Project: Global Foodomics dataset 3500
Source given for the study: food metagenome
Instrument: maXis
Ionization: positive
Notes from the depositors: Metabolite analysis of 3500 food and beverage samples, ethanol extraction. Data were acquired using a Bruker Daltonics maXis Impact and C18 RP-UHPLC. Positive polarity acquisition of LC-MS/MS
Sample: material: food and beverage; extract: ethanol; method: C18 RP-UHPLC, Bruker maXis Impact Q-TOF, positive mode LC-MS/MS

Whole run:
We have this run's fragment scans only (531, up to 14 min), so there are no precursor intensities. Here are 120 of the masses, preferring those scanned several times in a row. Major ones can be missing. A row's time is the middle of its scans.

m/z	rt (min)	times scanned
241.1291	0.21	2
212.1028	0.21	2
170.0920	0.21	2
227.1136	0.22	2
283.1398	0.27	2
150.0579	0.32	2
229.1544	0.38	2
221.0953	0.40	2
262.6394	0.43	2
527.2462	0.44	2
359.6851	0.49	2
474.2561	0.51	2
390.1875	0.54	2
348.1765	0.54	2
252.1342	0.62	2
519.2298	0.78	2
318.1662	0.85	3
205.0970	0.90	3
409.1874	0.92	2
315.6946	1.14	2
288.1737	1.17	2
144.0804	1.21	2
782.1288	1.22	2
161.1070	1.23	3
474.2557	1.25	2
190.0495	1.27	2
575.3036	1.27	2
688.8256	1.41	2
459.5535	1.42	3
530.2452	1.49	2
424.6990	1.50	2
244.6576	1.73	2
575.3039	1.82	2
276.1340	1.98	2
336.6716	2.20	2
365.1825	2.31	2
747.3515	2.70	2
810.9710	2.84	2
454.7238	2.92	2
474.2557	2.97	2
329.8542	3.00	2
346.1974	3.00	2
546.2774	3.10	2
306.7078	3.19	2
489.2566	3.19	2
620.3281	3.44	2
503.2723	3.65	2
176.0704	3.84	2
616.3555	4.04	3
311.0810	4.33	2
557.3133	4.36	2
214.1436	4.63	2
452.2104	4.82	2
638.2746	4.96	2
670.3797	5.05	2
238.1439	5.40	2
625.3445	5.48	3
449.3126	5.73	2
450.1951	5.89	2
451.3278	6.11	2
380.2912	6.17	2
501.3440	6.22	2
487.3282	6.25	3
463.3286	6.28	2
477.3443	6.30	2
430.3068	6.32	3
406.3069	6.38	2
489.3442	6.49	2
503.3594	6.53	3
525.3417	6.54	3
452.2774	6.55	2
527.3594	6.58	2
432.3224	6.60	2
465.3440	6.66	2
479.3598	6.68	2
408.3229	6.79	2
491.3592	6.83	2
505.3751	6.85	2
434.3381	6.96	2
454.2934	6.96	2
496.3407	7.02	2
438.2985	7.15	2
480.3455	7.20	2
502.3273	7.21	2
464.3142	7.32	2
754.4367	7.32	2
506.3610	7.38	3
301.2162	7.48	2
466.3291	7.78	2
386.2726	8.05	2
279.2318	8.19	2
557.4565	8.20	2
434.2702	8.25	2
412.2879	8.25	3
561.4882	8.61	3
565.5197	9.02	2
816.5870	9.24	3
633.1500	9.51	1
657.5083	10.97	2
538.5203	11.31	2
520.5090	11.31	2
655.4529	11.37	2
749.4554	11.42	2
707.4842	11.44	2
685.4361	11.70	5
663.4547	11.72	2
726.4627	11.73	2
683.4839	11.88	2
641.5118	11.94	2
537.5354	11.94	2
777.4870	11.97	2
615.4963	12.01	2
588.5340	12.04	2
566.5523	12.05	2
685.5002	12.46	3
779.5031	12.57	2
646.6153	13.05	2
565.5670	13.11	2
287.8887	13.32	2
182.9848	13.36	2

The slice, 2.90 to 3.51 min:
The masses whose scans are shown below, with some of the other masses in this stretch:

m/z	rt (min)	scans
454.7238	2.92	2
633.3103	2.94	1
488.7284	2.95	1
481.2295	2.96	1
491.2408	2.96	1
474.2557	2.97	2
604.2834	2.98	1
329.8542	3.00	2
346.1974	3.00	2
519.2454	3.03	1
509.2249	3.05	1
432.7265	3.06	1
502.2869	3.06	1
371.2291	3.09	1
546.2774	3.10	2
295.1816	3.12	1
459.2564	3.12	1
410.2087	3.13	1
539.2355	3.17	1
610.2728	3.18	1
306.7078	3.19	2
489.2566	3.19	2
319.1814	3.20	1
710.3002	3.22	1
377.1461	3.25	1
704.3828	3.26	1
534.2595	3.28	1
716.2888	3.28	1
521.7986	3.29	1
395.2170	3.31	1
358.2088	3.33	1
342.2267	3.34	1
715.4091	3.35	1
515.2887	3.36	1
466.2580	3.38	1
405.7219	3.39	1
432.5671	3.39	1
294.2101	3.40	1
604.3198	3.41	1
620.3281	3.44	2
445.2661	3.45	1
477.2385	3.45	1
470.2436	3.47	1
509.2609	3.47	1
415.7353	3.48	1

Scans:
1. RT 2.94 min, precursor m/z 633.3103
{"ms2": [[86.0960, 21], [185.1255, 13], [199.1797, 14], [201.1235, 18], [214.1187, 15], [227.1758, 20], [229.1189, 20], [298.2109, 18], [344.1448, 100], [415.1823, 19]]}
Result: Ion formula probably C26H45N6O12+. Confidence 0.69.
Peak assignments:
- m/z 227.1758 C12H23N2O2+
- m/z 214.1187 C9H16N3O3+
- m/z 201.1235 C9H17N2O3+
- m/z 199.1797 C11H23N2O+
- m/z 86.0960 C5H12N+

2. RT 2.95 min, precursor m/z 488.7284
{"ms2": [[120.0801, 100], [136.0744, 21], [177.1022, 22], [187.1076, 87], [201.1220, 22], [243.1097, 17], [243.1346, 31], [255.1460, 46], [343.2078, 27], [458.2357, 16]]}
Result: Small ions: 120.0801 C8H10N+. Often a marker: 120.0801 (phenylalanine immonium); isomers are possible.

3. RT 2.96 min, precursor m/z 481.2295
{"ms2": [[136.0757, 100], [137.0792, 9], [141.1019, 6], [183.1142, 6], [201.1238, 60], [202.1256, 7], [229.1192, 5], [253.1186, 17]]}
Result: Ion formula C22H33N4O8+; adduct and structure open. Confidence 0.97.
Peak assignments:
- m/z 253.1186 C12H17N2O4+
- m/z 229.1192 C10H17N2O4+
- m/z 201.1238 C9H17N2O3+
- m/z 141.1019 C7H13N2O+
- m/z 136.0757 C8H10NO+

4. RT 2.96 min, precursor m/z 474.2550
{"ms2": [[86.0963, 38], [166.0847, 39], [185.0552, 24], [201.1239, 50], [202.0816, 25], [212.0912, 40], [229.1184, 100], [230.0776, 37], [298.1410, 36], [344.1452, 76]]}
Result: Ion formula C20H36N5O8+; adduct and structure open. Confidence 0.96.
Peak assignments:
- m/z 344.1452 C14H22N3O7+
- m/z 230.0776 C8H12N3O5+
- m/z 229.1184 C10H17N2O4+
- m/z 212.0912 C10H14NO4+
- m/z 202.0816 C7H12N3O4+
- m/z 201.1239 C9H17N2O3+
- m/z 185.0552 C7H9N2O4+
- m/z 166.0847 C7H10N4O+•
- m/z 86.0963 C5H12N+

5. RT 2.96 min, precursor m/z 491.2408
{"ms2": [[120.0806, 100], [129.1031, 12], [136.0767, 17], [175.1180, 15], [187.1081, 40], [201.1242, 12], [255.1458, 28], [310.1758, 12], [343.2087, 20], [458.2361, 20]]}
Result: Small ions: 120.0806 C8H10N+. Often a marker: 120.0806 (phenylalanine immonium); isomers are possible.

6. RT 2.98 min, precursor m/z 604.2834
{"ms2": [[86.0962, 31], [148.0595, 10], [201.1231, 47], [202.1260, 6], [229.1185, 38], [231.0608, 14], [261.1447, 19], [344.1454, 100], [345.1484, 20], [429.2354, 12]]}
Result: Likely formula C25H41N5O12 ([M+H]+, ion C25H42N5O12+). Confidence 0.93.
Peak assignments:
- m/z 344.1454 C14H22N3O7+
- m/z 261.1447 C11H21N2O5+
- m/z 231.0608 C8H11N2O6+
- m/z 229.1185 C10H17N2O4+
- m/z 201.1231 C9H17N2O3+
- m/z 148.0595 C5H10NO4+
- m/z 86.0962 C5H12N+
Candidates for C25H41N5O12 [M+H]+, with the chance of each:
- CCC(C)C(N)C(=O)NC(CC(=O)O)C(=O)NC(CC(=O)O)C(=O)NC(C(=O)NC(CCC(=O)O)C(=O)O)C(C)CC (in silico) 7%
- CCC(C)C(NC(=O)C(CC(=O)O)NC(=O)C(CC(=O)O)NC(=O)C(N)CC(C)C)C(=O)NC(CCC(=O)O)C(=O)O (in silico) 5%
- something else 88%

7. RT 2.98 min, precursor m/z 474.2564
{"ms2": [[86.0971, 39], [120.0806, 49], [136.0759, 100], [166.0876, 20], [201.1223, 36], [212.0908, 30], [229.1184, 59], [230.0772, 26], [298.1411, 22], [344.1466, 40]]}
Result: Ion formula C20H36N5O8+; adduct and structure open. Confidence 0.96.
Peak assignments:
- m/z 298.1411 C15H22O6+•
- m/z 230.0772 C8H12N3O5+
- m/z 229.1184 C10H17N2O4+
- m/z 212.0908 C10H14NO4+
- m/z 201.1223 C9H17N2O3+
- m/z 136.0759 C8H10NO+
- m/z 120.0806 C8H10N+
- m/z 86.0971 C5H12N+

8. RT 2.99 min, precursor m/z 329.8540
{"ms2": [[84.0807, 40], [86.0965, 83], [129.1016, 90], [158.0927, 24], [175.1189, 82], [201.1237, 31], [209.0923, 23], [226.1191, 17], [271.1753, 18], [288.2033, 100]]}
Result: Small ions: 86.0965 C5H12N+, 84.0807 C5H10N+. Often a marker: 86.0965 (leucine or isoleucine immonium), 84.0807 (lysine or pipecolate immonium); isomers are possible.

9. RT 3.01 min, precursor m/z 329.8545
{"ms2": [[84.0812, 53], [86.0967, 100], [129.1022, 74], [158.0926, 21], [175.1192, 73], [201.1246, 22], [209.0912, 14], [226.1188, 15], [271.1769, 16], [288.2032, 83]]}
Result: Small ions: 129.1022 C6H13N2O+, 86.0967 C5H12N+, 84.0812 C5H10N+. Often a marker: 86.0967 (leucine or isoleucine immonium), 84.0812 (lysine or pipecolate immonium); isomers are possible.

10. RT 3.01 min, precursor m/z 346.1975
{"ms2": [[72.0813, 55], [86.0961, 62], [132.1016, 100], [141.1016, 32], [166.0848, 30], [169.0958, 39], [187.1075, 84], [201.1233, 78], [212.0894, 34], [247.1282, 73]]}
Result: Likely formula C15H27N3O6 ([M+H]+, ion C15H28N3O6+). Confidence 0.99.
Peak assignments:
- m/z 247.1282 C10H19N2O5+
- m/z 201.1233 C9H17N2O3+
- m/z 187.1075 C8H15N2O3+
- m/z 141.1016 C7H13N2O+
- m/z 132.1016 C6H14NO2+
- m/z 86.0961 C5H12N+
- m/z 72.0813 C4H10N+
Candidates for C15H27N3O6 [M+H]+, with the chance of each:
- Val-Asp-Leu, CC(C)CC(NC(=O)C(CC(=O)O)NC(=O)C(N)C(C)C)C(=O)O 11%
- something else 89%

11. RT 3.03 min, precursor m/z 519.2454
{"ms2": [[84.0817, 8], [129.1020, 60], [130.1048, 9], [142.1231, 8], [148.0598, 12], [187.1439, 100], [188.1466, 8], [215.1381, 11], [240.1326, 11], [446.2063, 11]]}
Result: Small ions: 142.1231 C8H16NO+.

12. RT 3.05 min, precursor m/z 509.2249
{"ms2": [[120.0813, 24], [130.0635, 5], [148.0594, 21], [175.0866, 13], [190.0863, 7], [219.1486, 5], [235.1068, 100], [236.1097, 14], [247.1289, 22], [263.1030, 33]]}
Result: Likely formula C23H32N4O9 ([M+H]+, ion C23H33N4O9+). Confidence 0.98.
Peak assignments:
- m/z 263.1030 C13H15N2O4+
- m/z 247.1289 C10H19N2O5+
- m/z 235.1068 C12H15N2O3+
- m/z 219.1486 C13H19N2O+
- m/z 190.0863 C11H12NO2+
- m/z 175.0866 C10H11N2O+
- m/z 148.0594 C5H10NO4+
- m/z 120.0813 C8H10N+
Candidates for C23H32N4O9 [M+H]+, with the chance of each:
- CC(C)CC(NC(=O)C(CC(=O)O)NC(=O)C(Cc1ccccc1)NC(=O)C(N)CC(=O)O)C(=O)O (in silico) 5%
- CCC(C)C(NC(=O)C(CC(=O)O)NC(=O)C(Cc1ccccc1)NC(=O)C(N)CC(=O)O)C(=O)O (in silico) 5%
- something else 90%

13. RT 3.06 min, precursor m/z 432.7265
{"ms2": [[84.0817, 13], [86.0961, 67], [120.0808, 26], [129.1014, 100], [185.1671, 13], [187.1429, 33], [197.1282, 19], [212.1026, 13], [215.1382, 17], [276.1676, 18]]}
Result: Small ions: 120.0808 C8H10N+, 86.0961 C5H12N+. Often a marker: 120.0808 (phenylalanine immonium), 86.0961 (leucine or isoleucine immonium); isomers are possible.

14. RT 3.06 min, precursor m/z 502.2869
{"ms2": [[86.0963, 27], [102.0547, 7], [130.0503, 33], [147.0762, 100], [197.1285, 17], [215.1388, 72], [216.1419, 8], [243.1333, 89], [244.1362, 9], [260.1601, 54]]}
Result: Ion formula C22H40N5O8+; adduct and structure open. Confidence 0.99.
Peak assignments:
- m/z 260.1601 C11H22N3O4+
- m/z 243.1333 C11H19N2O4+
- m/z 215.1388 C10H19N2O3+
- m/z 197.1285 C10H17N2O2+
- m/z 147.0762 C5H11N2O3+
- m/z 130.0503 C5H8NO3+
- m/z 102.0547 C4H8NO2+
- m/z 86.0963 C5H12N+

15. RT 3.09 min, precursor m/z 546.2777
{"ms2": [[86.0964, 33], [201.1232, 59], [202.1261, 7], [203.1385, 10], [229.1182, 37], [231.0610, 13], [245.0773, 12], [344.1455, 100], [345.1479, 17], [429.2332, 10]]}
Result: Likely formula C23H39N5O10 ([M+H]+, ion C23H40N5O10+). Confidence 0.99.
Peak assignments:
- m/z 429.2332 C19H33N4O7+
- m/z 344.1455 C14H22N3O7+
- m/z 245.0773 C9H13N2O6+
- m/z 231.0610 C8H11N2O6+
- m/z 229.1182 C10H17N2O4+
- m/z 203.1385 C9H19N2O3+
- m/z 201.1232 C9H17N2O3+
- m/z 86.0964 C5H12N+

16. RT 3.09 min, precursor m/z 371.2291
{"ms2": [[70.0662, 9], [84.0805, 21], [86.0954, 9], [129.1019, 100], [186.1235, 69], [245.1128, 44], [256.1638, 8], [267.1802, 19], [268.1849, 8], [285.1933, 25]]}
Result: Ion formula probably C17H31N4O5+. Confidence 0.54.
Peak assignments:
- m/z 267.1802 C13H23N4O2+
- m/z 256.1638 C12H22N3O3+
- m/z 245.1128 C10H17N2O5+
- m/z 186.1235 C8H16N3O2+
- m/z 129.1019 C6H13N2O+
- m/z 86.0954 C5H12N+
- m/z 84.0805 C5H10N+

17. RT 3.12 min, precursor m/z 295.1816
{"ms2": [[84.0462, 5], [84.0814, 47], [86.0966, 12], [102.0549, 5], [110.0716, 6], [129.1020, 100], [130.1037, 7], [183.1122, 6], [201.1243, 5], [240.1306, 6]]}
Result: Ranked ion formulas (unconfirmed): C19H23N2O+ 0.69. The first would be C19H22N2O as [M+H]+. If C19H23N2O+: fragment formulas: 129.1020 C6H13N2O+, 86.0966 C5H12N+, 84.0814 C5H10N+.

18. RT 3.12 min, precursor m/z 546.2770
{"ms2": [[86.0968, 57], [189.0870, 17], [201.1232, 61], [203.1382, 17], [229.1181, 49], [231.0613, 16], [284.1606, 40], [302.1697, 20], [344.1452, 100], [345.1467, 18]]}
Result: Likely formula C23H39N5O10 ([M+H]+, ion C23H40N5O10+). Confidence 0.98.
Peak assignments:
- m/z 344.1452 C14H22N3O7+
- m/z 302.1697 C13H24N3O5+
- m/z 284.1606 C13H22N3O4+
- m/z 231.0613 C8H11N2O6+
- m/z 229.1181 C10H17N2O4+
- m/z 203.1382 C9H19N2O3+
- m/z 201.1232 C9H17N2O3+
- m/z 189.0870 C7H13N2O4+
- m/z 86.0968 C5H12N+

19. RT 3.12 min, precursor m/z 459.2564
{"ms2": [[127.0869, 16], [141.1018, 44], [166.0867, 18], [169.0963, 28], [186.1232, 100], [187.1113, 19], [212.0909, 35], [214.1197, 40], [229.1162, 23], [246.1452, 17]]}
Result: Likely formula C19H34N6O7 ([M+H]+, ion C19H35N6O7+). Confidence 0.92. Class: Polypeptides.
Peak assignments:
- m/z 246.1452 C10H20N3O4+
- m/z 229.1162 C8H15N5O3+•
- m/z 212.0909 C10H14NO4+
- m/z 187.1113 C13H15O+
- m/z 186.1232 C8H16N3O2+
- m/z 169.0963 C8H13N2O2+
- m/z 166.0867 C9H12NO2+
- m/z 141.1018 C7H13N2O+
- m/z 127.0869 C6H11N2O+
Candidates for C19H34N6O7 [M+H]+, with the chance of each:
- CC(C)CC(NC(=O)C(CC(N)=O)NC(=O)C(NC(=O)C(N)CC(N)=O)C(C)C)C(=O)O (in silico) 7%
- CCC(C)C(NC(=O)C(CC(N)=O)NC(=O)C(NC(=O)C(N)CC(N)=O)C(C)C)C(=O)O (in silico) 5%
- something else 88%

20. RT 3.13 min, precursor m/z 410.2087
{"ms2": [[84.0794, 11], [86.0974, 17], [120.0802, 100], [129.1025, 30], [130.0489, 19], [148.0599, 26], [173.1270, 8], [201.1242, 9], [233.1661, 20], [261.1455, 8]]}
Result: Small ions: 130.0489 C5H8NO3+, 129.1025 C6H13N2O+, 120.0802 C8H10N+. Often a marker: 120.0802 (phenylalanine immonium); isomers are possible.

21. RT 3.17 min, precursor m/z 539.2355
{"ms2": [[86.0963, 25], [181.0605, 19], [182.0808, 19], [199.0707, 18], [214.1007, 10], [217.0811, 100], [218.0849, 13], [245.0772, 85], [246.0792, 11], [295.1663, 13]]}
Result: Likely formula C24H34N4O10 ([M+H]+, ion C24H35N4O10+). Confidence 0.98.
Peak assignments:
- m/z 295.1663 C15H23N2O4+
- m/z 245.0772 C9H13N2O6+
- m/z 217.0811 C8H13N2O5+
- m/z 199.0707 C8H11N2O4+
- m/z 182.0808 C9H12NO3+
- m/z 181.0605 C8H9N2O3+
- m/z 86.0963 C5H12N+
Candidates for C24H34N4O10 [M+H]+, with the chance of each:
- CCC(C)C(NC(=O)C(CCC(=O)O)NC(=O)C(N)CC(=O)O)C(=O)NC(Cc1ccc(O)cc1)C(=O)O (in silico) 8%
- CC(C)CC(NC(=O)C(CCC(=O)O)NC(=O)C(N)CC(=O)O)C(=O)NC(Cc1ccc(O)cc1)C(=O)O (in silico) 6%
- something else 86%

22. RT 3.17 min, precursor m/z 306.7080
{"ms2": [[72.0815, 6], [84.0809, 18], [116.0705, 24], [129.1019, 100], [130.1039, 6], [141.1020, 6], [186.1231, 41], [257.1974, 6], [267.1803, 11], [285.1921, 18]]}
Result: Small ions: 84.0809 C5H10N+, 72.0815 C4H10N+. Often a marker: 84.0809 (lysine or pipecolate immonium); isomers are possible.

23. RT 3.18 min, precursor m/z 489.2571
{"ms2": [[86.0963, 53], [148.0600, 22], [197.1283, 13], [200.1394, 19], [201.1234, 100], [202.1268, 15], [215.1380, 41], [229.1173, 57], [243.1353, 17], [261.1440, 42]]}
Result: Likely formula C21H36N4O9 ([M+H]+, ion C21H37N4O9+). Confidence 0.94. Class: Polypeptides.
Peak assignments:
- m/z 261.1440 C11H21N2O5+
- m/z 243.1353 C14H17N3O+•
- m/z 229.1173 C10H17N2O4+
- m/z 215.1380 C10H19N2O3+
- m/z 201.1234 C9H17N2O3+
- m/z 200.1394 C9H18N3O2+
- m/z 197.1283 C10H17N2O2+
- m/z 148.0600 C5H10NO4+
- m/z 86.0963 C5H12N+

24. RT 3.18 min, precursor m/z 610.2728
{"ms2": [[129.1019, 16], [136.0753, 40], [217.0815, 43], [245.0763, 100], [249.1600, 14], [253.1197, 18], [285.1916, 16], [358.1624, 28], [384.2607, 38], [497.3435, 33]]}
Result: Ion formula probably C27H40N5O11+. Confidence 0.55.
Peak assignments:
- m/z 285.1916 C13H25N4O3+
- m/z 253.1197 C15H15N3O+•
- m/z 249.1600 C14H21N2O2+
- m/z 245.0763 C9H13N2O6+
- m/z 217.0815 C8H13N2O5+
- m/z 136.0753 C8H10NO+
- m/z 129.1019 C6H13N2O+

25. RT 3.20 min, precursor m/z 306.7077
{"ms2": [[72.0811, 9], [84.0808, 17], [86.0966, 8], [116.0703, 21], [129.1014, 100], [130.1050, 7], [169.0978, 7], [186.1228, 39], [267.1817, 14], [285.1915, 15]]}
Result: Small ions: 86.0966 C5H12N+, 84.0808 C5H10N+, 72.0811 C4H10N+. Often a marker: 84.0808 (lysine or pipecolate immonium); isomers are possible.

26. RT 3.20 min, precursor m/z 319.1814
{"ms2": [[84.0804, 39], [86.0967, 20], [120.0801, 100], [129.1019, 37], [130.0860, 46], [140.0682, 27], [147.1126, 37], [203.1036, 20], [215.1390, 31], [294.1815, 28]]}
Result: Small ions: 147.1126 C6H15N2O2+, 120.0801 C8H10N+, 86.0967 C5H12N+, 84.0804 C5H10N+. Often a marker: 120.0801 (phenylalanine immonium), 86.0967 (leucine or isoleucine immonium), 84.0804 (lysine or pipecolate immonium); isomers are possible.

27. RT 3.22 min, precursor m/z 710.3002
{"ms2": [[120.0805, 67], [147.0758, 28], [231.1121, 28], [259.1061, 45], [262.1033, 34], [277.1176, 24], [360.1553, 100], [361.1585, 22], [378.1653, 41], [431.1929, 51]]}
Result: Small ions: 147.0758 C5H11N2O3+, 120.0805 C8H10N+. Often a marker: 120.0805 (phenylalanine immonium); isomers are possible.

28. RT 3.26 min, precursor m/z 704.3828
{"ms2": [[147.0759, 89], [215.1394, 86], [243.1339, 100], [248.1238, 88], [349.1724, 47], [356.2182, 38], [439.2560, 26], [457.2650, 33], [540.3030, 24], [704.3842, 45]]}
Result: Small ions: 147.0759 C5H11N2O3+.

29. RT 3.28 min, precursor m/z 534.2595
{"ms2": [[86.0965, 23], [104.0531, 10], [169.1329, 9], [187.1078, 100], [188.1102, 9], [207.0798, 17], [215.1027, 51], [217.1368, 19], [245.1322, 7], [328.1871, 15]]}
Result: Likely formula C22H39N5O8S ([M+H]+, ion C22H40N5O8S+). Confidence 0.98.
Peak assignments:
- m/z 328.1871 C15H26N3O5+
- m/z 217.1368 C10H21N2OS+
- m/z 215.1027 C9H15N2O4+
- m/z 187.1078 C8H15N2O3+
- m/z 169.1329 C9H17N2O+
- m/z 104.0531 C4H10NS+
- m/z 86.0965 C5H12N+

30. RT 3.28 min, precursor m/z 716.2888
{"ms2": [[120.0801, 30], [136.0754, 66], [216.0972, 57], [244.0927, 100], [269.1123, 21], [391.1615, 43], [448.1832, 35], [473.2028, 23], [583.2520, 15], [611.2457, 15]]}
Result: Likely formula C32H41N7O12 ([M+H]+, ion C32H42N7O12+). Confidence 0.92.
Peak assignments:
- m/z 611.2457 C29H35N6O9+
- m/z 269.1123 C12H17N2O5+
- m/z 216.0972 C8H14N3O4+
- m/z 136.0754 C8H10NO+
- m/z 120.0801 C8H10N+
Candidates for C32H41N7O12 [M+H]+, with the chance of each:
- NC(=O)CC(N)C(=O)NC(CCC(=O)O)C(=O)NC(Cc1ccccc1)C(=O)NCC(=O)NC(Cc1ccc(O)cc1)C(=O)NC(CO)C(=O)O (in silico) 20%
- something else 80%

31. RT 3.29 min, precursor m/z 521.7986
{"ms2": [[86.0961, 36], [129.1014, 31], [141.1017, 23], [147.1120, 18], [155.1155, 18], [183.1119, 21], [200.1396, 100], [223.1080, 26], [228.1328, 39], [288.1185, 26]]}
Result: Small ions: 147.1120 C6H15N2O2+, 86.0961 C5H12N+. Often a marker: 86.0961 (leucine or isoleucine immonium); isomers are possible.

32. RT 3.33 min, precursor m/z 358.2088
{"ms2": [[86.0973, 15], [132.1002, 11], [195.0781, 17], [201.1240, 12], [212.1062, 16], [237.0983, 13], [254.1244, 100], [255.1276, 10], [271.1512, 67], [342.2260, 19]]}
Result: No confident match or formula.

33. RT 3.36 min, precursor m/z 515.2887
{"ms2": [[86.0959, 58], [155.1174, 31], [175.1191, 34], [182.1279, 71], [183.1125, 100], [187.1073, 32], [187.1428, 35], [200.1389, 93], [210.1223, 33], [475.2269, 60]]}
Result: Small ions: 86.0959 C5H12N+. Often a marker: 86.0959 (leucine or isoleucine immonium); isomers are possible.

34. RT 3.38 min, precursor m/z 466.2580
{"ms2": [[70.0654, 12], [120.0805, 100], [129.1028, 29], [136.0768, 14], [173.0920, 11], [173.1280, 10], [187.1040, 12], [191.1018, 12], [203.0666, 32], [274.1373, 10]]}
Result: Small ions: 129.1028 C6H13N2O+, 120.0805 C8H10N+, 70.0654 C4H8N+. Often a marker: 120.0805 (phenylalanine immonium); isomers are possible.

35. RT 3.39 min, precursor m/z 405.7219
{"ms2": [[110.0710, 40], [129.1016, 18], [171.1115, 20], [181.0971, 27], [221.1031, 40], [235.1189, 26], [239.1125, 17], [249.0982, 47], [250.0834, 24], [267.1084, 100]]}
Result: Small ions: 110.0710 C5H8N3+. Often a marker: 110.0710 (histidine immonium); isomers are possible.

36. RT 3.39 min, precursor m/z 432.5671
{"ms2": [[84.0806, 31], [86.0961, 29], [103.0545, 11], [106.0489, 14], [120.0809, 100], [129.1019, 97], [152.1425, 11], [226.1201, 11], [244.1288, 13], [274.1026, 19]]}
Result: Small ions: 152.1425 C10H18N+, 120.0809 C8H10N+, 106.0489 C3H8NO3+, 103.0545 C8H7+, 86.0961 C5H12N+, 84.0806 C5H10N+. Often a marker: 120.0809 (phenylalanine immonium), 86.0961 (leucine or isoleucine immonium), 84.0806 (lysine or pipecolate immonium); isomers are possible.

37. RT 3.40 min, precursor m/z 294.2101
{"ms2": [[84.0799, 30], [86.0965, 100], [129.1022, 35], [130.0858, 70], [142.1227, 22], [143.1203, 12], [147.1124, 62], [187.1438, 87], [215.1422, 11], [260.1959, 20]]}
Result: Small ions: 86.0965 C5H12N+, 84.0799 C5H10N+. Often a marker: 86.0965 (leucine or isoleucine immonium), 84.0799 (lysine or pipecolate immonium); isomers are possible.

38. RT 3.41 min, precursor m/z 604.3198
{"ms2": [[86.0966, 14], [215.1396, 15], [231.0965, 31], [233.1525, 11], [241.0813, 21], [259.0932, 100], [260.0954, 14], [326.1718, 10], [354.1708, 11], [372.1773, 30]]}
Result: Likely formula C26H45N5O11 ([M+H]+, ion C26H46N5O11+). Confidence 0.96.
Peak assignments:
- m/z 259.0932 C10H15N2O6+
- m/z 241.0813 C10H13N2O5+
- m/z 233.1525 C15H21O2+
- m/z 231.0965 C9H15N2O5+
- m/z 215.1396 C10H19N2O3+
- m/z 86.0966 C5H12N+

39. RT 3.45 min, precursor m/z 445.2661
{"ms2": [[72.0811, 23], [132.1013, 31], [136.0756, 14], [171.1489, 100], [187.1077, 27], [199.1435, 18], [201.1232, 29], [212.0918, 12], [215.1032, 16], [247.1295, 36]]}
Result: Likely formula C20H36N4O7 ([M+H]+, ion C20H37N4O7+). Confidence 0.98.
Peak assignments:
- m/z 247.1295 C10H19N2O5+
- m/z 215.1032 C9H15N2O4+
- m/z 212.0918 C10H14NO4+
- m/z 201.1232 C9H17N2O3+
- m/z 199.1435 C10H19N2O2+
- m/z 187.1077 C8H15N2O3+
- m/z 171.1489 C9H19N2O+
- m/z 136.0756 C8H10NO+
- m/z 132.1013 C6H14NO2+
- m/z 72.0811 C4H10N+
Candidates for C20H36N4O7 [M+H]+, with the chance of each:
- CC(C)CC(NC(=O)C(CC(=O)O)NC(=O)C(NC(=O)C(N)C(C)C)C(C)C)C(=O)O (in silico) 16%
- CCC(C)C(NC(=O)C(CC(=O)O)NC(=O)C(NC(=O)C(N)C(C)C)C(C)C)C(=O)O (in silico) 5%
- something else 79%

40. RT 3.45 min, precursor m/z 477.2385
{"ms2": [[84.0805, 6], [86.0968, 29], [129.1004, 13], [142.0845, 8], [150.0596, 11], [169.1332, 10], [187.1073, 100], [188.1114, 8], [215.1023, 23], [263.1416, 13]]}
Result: Likely formula C20H36N4O7S ([M+H]+, ion C20H37N4O7S+). Confidence 0.92.
Peak assignments:
- m/z 215.1023 C9H15N2O4+
- m/z 187.1073 C8H15N2O3+
- m/z 169.1332 C9H17N2O+
- m/z 86.0968 C5H12N+
- m/z 84.0805 C5H10N+
Candidates for C20H36N4O7S [M+H]+, with the chance of each:
- CSCCC(NC(=O)C(CC(C)C)NC(=O)C(NC(=O)C(N)CC(=O)O)C(C)C)C(=O)O (in silico) 6%
- CCC(C)C(NC(=O)C(NC(=O)C(N)CC(=O)O)C(C)C)C(=O)NC(CCSC)C(=O)O (in silico) 4%
- something else 90%

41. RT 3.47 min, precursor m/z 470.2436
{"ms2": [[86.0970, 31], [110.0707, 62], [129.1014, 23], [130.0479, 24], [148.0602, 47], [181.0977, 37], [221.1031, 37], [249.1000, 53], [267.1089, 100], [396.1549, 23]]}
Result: Small ions: 110.0707 C5H8N3+, 86.0970 C5H12N+. Often a marker: 110.0707 (histidine immonium), 86.0970 (leucine or isoleucine immonium); isomers are possible.

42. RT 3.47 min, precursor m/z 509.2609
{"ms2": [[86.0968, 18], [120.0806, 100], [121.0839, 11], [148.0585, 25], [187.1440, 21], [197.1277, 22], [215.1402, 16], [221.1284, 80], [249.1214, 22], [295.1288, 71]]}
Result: Likely formula C24H36N4O8 ([M+H]+, ion C24H37N4O8+). Confidence 0.85.
Peak assignments:
- m/z 295.1288 C14H19N2O5+
- m/z 221.1284 C12H17N2O2+
- m/z 215.1402 C13H17N3+•
- m/z 197.1277 C10H17N2O2+
- m/z 187.1440 C9H19N2O2+
- m/z 120.0806 C8H10N+
- m/z 86.0968 C5H12N+
Candidates for C24H36N4O8 [M+H]+, with the chance of each:
- CCC(C)C(N)C(=O)NC(C(=O)NC(Cc1ccccc1)C(=O)NC(CCC(=O)O)C(=O)O)C(C)O (in silico) 11%
- CC(C)CC(N)C(=O)NC(C(=O)NC(Cc1ccccc1)C(=O)NC(CCC(=O)O)C(=O)O)C(C)O (in silico) 7%
- something else 82%

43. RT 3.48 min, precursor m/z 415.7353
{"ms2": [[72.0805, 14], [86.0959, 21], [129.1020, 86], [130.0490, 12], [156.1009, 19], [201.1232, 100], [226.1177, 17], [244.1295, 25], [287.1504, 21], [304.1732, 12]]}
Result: Small ions: 130.0490 C5H8NO3+, 86.0959 C5H12N+, 72.0805 C4H10N+. Often a marker: 86.0959 (leucine or isoleucine immonium); isomers are possible.

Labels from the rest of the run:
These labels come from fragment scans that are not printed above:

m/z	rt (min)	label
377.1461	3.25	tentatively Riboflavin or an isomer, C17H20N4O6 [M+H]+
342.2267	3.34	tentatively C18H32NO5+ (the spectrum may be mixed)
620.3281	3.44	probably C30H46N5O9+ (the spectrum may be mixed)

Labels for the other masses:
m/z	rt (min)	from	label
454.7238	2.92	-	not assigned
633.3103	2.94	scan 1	tentatively C26H45N6O12+
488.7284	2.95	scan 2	not assigned
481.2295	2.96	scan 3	C22H33N4O8+
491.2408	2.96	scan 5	not assigned
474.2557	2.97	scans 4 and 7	C20H36N5O8+
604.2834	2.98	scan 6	probably C25H41N5O12 [M+H]+
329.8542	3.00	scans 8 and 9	not assigned
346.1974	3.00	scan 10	probably C15H27N3O6 [M+H]+
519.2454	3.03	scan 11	not assigned
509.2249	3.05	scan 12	probably C23H32N4O9 [M+H]+
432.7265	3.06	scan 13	not assigned
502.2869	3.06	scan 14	C22H40N5O8+
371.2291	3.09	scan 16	tentatively C17H31N4O5+
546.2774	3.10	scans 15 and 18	probably C23H39N5O10 [M+H]+
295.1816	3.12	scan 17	not assigned
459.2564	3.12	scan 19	probably C19H34N6O7 [M+H]+
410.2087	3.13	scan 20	not assigned
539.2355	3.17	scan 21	probably C24H34N4O10 [M+H]+
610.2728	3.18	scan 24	tentatively C27H40N5O11+
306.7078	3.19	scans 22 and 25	not assigned
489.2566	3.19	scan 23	probably C21H36N4O9 [M+H]+
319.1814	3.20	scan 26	not assigned
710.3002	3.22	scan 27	not assigned
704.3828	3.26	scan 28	not assigned
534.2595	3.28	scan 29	probably C22H39N5O8S [M+H]+
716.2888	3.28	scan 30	probably C32H41N7O12 [M+H]+
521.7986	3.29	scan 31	not assigned
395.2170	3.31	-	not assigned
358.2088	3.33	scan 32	not assigned
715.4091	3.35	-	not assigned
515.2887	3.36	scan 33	not assigned
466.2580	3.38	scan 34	not assigned
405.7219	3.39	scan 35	not assigned
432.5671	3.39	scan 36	not assigned
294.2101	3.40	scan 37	not assigned
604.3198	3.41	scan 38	probably C26H45N5O11 [M+H]+
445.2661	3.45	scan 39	probably C20H36N4O7 [M+H]+
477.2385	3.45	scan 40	probably C20H36N4O7S [M+H]+
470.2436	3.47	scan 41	not assigned
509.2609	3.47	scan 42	probably C24H36N4O8 [M+H]+
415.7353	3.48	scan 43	not assigned